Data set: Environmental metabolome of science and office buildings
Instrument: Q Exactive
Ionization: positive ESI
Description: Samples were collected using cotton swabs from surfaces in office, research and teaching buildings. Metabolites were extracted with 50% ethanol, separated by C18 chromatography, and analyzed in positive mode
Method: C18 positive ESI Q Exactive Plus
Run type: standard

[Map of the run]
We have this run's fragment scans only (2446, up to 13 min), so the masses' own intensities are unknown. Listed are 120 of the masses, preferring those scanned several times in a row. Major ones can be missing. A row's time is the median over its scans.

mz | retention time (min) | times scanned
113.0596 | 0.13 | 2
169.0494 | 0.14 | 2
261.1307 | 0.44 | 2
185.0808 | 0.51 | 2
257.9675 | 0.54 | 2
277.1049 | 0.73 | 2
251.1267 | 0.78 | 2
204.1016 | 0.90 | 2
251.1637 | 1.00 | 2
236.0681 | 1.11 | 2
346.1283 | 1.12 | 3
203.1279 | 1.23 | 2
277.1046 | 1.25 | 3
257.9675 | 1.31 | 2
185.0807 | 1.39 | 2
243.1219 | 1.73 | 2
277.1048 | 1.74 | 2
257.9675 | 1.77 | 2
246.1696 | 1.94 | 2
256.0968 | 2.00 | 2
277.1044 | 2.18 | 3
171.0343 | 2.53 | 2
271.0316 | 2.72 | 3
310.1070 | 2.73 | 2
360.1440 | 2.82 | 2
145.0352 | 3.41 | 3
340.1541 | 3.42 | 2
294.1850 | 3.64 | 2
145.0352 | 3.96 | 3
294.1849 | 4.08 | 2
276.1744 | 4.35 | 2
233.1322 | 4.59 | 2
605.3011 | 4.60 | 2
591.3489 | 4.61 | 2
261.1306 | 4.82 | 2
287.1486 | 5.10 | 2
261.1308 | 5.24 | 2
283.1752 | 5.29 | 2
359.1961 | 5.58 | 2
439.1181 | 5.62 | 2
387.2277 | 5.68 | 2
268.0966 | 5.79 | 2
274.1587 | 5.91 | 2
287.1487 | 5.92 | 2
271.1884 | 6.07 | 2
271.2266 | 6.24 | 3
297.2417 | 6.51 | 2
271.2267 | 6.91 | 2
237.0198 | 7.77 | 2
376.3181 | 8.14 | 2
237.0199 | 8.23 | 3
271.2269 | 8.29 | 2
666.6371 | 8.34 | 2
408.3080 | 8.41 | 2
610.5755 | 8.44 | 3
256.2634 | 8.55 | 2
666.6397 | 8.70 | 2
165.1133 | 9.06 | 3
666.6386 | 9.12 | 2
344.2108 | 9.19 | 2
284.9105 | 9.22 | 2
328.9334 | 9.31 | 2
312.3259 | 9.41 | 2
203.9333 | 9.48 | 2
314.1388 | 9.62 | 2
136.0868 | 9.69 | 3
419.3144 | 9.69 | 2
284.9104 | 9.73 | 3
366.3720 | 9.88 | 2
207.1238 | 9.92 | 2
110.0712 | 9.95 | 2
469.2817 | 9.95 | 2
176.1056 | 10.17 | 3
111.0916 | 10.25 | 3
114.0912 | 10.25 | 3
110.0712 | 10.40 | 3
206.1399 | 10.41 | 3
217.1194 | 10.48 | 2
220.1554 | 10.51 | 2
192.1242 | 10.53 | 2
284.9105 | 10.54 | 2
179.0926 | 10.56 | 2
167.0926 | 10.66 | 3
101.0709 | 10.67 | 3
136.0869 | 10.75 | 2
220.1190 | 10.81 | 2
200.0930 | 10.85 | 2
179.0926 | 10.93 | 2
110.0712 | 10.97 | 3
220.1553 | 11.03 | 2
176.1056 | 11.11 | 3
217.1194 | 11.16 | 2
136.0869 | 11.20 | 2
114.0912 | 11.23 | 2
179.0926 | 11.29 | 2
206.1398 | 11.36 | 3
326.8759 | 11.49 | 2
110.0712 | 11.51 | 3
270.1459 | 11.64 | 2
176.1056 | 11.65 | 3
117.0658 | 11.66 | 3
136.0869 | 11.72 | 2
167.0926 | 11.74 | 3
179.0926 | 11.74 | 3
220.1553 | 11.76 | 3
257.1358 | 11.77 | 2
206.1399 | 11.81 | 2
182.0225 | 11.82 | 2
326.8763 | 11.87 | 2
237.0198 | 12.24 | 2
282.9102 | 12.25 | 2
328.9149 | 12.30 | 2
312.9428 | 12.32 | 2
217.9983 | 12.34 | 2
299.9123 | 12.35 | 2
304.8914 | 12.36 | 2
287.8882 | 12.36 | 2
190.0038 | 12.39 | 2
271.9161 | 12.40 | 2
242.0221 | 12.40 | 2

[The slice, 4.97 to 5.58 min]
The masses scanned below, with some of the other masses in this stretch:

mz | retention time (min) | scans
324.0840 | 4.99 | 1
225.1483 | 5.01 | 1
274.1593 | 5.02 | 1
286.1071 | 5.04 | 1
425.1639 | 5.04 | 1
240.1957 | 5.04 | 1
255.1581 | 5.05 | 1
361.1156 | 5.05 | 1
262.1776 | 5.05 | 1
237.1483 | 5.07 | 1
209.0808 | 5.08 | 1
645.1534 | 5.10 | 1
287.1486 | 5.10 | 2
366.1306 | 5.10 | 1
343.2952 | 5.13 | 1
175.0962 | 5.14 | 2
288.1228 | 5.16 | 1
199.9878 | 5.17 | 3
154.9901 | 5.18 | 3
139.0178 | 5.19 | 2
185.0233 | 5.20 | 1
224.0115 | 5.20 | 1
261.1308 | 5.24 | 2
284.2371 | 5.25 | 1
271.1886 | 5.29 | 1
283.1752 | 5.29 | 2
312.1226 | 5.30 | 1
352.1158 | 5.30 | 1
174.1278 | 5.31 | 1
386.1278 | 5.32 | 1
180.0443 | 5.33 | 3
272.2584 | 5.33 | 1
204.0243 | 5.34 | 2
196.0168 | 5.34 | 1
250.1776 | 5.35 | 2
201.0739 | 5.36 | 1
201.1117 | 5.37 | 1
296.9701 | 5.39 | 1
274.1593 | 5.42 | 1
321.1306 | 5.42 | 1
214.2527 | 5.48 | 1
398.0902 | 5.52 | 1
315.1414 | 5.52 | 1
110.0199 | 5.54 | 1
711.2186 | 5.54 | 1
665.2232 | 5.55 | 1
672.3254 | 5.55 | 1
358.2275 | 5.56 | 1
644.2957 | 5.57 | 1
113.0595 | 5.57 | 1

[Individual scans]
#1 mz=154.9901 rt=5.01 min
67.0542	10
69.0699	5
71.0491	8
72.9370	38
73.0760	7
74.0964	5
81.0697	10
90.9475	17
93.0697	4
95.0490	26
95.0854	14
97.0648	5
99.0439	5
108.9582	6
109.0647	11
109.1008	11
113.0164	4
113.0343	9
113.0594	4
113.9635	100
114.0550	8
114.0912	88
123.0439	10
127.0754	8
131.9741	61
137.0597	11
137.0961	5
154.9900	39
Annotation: Reads as iron adduct ion (FeC4H7N2O+). A better scan would help confirm this. Estimated probability 0.87.

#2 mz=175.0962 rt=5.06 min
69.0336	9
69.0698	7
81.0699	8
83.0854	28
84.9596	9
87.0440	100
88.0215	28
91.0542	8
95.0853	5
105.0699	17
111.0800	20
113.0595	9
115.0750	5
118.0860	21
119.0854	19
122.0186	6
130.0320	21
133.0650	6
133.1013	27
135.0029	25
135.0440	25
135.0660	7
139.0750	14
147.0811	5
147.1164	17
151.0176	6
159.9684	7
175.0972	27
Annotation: Likely formula C8H14O4 ([M+H]+, ion C8H15O4+).

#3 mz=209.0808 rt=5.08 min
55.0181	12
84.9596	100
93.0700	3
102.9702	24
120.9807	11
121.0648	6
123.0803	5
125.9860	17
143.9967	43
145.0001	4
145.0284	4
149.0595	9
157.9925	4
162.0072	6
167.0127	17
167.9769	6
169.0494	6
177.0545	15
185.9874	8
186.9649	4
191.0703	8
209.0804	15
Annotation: Composition C11H13O4+; not identified further. A better scan would help confirm this. Some main peaks are unassigned, so the spectrum may be mixed.

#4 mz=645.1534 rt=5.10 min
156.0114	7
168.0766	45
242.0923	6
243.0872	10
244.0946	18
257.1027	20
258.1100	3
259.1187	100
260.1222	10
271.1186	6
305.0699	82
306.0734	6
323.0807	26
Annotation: Ion formula probably C26H29N8O8S2+. Estimated probability 0.86.
Annotated peaks:
  m/z 168.0766 C7H10N3O2+
  m/z 156.0114 C6H6NO2S+

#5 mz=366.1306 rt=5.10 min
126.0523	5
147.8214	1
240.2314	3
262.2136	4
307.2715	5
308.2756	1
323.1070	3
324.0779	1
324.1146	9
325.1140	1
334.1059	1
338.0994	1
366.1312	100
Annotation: Ion formula probably C19H21NNaO5+. A better scan would help confirm this.

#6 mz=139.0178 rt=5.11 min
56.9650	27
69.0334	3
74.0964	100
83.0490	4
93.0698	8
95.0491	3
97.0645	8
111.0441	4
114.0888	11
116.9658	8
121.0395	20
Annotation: No annotation.

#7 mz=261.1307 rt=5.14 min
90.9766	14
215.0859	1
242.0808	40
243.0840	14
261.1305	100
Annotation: Ion formula probably C10H22NaO6+. This ion alone may not settle the call.

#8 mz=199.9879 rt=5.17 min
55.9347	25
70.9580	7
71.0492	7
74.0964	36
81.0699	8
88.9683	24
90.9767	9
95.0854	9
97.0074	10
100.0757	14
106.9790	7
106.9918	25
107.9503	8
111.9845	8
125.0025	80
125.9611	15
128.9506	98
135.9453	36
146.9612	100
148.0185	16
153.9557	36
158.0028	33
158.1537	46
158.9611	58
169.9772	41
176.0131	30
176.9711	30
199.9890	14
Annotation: Reads as iron adduct ion (FeC5H8N2O3+). Estimated probability 0.95.

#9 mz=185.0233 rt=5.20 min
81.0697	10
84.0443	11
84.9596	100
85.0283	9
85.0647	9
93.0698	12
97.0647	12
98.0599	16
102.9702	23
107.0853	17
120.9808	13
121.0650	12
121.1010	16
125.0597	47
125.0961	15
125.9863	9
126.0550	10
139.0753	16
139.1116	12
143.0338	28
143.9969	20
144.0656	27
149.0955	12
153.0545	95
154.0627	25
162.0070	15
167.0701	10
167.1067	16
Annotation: Reads as calcium adduct ion (CaC5H9N2O3+). A better scan would help confirm this. Estimated probability 0.91.

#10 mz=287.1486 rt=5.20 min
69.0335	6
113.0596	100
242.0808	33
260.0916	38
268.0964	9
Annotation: Tentatively C=C(C)C(=O)OCCOCCOCCOC(=O)C(=C)C (C14H22O6, [M+H]+). A better scan would help confirm this. Estimated probability 0.63.
Ranked candidates for C14H22O6 [M+H]+:
  C=C(C)C(=O)OCCOCCOCCOC(=O)C(=C)C (63%)
  not listed (37%)
Annotated peaks:
  m/z 113.0596 C6H9O2+ (loss of C8H14O4)
  m/z 69.0335 C4H5O+

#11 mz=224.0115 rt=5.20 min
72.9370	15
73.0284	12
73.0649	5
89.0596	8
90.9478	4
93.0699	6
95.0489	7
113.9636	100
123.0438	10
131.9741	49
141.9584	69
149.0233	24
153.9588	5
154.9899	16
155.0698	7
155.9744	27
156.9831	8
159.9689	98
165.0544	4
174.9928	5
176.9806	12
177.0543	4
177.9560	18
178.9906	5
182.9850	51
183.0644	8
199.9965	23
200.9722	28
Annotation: Likely inorganic or metal-containing ion. Estimated probability 0.80.

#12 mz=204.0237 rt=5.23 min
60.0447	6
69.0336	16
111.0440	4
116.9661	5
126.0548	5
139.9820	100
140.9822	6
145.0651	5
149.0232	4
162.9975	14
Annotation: No annotation.

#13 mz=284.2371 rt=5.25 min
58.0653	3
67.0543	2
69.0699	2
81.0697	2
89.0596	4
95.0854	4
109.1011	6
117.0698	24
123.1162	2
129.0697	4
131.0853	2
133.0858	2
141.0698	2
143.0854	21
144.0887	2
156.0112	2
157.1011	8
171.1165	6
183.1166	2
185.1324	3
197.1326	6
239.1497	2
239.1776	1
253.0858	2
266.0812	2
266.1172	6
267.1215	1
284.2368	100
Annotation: Likely formula C20H29N ([M+H]+, ion C20H30N+). Estimated probability 0.89.
Ranked candidates for C20H29N [M+H]+:
  CN(C)CCC=C1c2ccccc2CCC2CCCCC12 (28%)
  not listed (72%)
Annotated peaks:
  m/z 284.2368 C20H30N+ (precursor)
  m/z 197.1326 C15H17+ (loss of C5H13N)
  m/z 185.1324 C14H17+ (loss of C6H13N)
  m/z 183.1166 C14H15+ (loss of C6H15N)
  m/z 171.1165 C13H15+ (loss of C7H15N)
  m/z 157.1011 C12H13+ (loss of C8H17N)
  m/z 143.0854 C11H11+ (loss of C9H19N)
  m/z 141.0698 C11H9+ (loss of C9H21N)
  m/z 131.0853 C10H11+ (loss of C10H19N)
  m/z 129.0697 C10H9+ (loss of C10H21N)
  m/z 123.1162 C9H15+ (loss of C11H15N)
  m/z 117.0698 C9H9+ (loss of C11H21N)
  m/z 109.1011 C8H13+ (loss of C12H17N)
  m/z 95.0854 C7H11+ (loss of C13H19N)
  m/z 81.0697 C6H9+
  m/z 69.0699 C5H9+
  m/z 67.0543 C5H7+
  m/z 58.0653 C3H8N+

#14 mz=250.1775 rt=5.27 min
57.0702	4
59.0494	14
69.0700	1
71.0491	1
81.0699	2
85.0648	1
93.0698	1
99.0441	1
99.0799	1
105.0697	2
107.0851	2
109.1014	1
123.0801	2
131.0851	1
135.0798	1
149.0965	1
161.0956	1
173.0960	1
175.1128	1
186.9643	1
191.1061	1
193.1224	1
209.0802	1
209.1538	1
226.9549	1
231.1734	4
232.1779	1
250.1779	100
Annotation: Low-mass fragments fit 109.1014 C8H13+, 99.0799 C6H11O+, 99.0441 C5H7O2+, 85.0648 C5H9O+, 81.0699 C6H9+, 71.0491 C4H7O+, 69.0700 C5H9+, 59.0494 C3H7O+, 57.0702 C4H9+.

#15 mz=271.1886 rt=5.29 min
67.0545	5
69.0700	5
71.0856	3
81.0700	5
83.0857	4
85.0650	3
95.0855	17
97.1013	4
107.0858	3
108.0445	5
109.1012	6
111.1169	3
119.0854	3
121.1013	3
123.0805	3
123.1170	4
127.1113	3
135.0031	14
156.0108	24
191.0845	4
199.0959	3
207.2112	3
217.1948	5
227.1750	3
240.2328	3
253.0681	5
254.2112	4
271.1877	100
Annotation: Low-mass fragments fit 127.1113 C8H15O+, 123.1170 C9H15+, 123.0805 C8H11O+, 121.1013 C9H13+, 111.1169 C8H15+, 109.1012 C8H13+, 97.1013 C7H13+, 95.0855 C7H11+, 83.0857 C6H11+, 81.0700 C6H9+, 71.0856 C5H11+, 69.0700 C5H9+, 67.0545 C5H7+.

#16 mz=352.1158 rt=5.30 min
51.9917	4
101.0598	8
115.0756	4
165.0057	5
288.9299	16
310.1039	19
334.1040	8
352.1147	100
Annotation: Low-mass fragments fit 115.0756 C6H11O2+, 101.0598 C5H9O2+.

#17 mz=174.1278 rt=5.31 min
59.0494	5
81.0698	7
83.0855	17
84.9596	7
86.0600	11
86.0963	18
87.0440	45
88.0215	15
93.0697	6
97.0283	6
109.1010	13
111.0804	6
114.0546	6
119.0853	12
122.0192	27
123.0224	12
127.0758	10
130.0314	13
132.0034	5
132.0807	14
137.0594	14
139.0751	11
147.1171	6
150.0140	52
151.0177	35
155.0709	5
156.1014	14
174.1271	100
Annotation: Ion formula probably C12H16N+. The call may need more than this one scan.

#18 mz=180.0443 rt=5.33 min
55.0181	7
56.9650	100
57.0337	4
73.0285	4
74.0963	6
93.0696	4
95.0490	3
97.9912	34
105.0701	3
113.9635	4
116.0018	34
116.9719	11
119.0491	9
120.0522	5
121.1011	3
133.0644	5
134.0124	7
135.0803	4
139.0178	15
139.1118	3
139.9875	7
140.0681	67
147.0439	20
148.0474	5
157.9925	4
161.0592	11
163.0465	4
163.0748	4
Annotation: Low-mass fragments fit 55.0181 C3H3O+.

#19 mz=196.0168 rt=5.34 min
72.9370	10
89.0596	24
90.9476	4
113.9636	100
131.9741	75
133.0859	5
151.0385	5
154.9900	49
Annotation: Reads as iron adduct ion (FeC6H10N3O+). Estimated probability 0.73.

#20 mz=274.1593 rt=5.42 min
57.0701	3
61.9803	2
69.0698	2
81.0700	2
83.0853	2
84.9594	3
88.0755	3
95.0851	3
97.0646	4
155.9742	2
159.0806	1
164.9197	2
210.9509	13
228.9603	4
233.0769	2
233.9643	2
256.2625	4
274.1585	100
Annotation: Low-mass fragments fit 97.0646 C6H9O+, 95.0851 C7H11+, 88.0755 C4H10NO+, 83.0853 C6H11+, 81.0700 C6H9+, 69.0698 C5H9+, 57.0701 C4H9+.

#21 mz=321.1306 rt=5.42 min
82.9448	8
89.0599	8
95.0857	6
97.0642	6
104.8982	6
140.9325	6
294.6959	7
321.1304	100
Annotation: Ion formula probably C12H26KO7+. This ion alone may not settle the call.

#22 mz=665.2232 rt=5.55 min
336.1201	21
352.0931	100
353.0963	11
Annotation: Tentative formulas, best first: C35H37O13+, score 0.54. Top candidate: [M+H]+ of C35H36O13.

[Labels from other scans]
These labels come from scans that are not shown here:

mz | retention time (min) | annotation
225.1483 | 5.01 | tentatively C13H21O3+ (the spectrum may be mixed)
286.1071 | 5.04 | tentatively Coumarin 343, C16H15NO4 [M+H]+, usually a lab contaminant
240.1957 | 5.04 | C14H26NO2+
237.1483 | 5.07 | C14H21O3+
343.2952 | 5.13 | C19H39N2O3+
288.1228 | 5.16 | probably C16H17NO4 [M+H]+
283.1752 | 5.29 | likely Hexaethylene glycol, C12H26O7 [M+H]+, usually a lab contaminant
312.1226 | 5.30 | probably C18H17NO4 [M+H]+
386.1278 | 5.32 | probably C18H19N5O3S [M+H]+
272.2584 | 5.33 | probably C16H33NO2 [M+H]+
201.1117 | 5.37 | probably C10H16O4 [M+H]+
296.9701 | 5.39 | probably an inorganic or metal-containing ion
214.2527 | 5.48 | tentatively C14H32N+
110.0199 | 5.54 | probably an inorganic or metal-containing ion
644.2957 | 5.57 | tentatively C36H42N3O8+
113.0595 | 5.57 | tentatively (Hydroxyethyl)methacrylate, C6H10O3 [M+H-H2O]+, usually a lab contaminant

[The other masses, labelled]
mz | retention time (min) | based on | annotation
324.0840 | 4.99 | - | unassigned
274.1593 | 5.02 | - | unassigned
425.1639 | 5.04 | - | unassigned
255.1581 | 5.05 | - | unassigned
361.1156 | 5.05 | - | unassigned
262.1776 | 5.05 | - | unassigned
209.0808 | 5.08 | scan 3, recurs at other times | probably C11H13O4+ (the spectrum may be mixed) (perhaps background, or a peak's tail)
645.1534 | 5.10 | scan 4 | tentatively C26H29N8O8S2+
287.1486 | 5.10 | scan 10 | tentatively C=C(C)C(=O)OCCOCCOCCOC(=O)C(=C)C, C14H22O6 [M+H]+, usually a lab contaminant
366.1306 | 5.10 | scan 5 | tentatively C19H21NNaO5+
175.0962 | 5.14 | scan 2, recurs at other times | probably C8H14O4 [M+H]+ (perhaps background, or a peak's tail)
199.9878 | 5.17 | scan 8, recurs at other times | probably an iron adduct ion (perhaps background, or a peak's tail)
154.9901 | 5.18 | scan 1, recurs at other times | probably an iron adduct ion (perhaps background, or a peak's tail)
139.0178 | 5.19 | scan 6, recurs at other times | unassigned (perhaps background, or a peak's tail)
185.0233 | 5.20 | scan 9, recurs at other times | probably a calcium adduct ion (perhaps background, or a peak's tail)
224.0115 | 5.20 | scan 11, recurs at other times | probably an inorganic or metal-containing ion (perhaps background, or a peak's tail)
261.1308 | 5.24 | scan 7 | tentatively C10H22NaO6+
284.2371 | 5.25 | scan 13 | probably C20H29N [M+H]+
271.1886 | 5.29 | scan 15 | unassigned
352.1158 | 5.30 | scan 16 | unassigned
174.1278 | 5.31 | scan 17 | tentatively C12H16N+
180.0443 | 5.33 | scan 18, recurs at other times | unassigned (perhaps background, or a peak's tail)
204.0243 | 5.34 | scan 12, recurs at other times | unassigned (perhaps background, or a peak's tail)
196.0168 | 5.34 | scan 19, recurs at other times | probably an iron adduct ion (perhaps background, or a peak's tail)
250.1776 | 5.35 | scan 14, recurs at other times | unassigned (perhaps background, or a peak's tail)
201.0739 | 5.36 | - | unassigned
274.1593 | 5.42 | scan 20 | unassigned
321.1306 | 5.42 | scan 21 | tentatively C12H26KO7+
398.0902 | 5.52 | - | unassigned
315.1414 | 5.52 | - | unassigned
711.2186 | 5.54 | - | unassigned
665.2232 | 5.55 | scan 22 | unassigned
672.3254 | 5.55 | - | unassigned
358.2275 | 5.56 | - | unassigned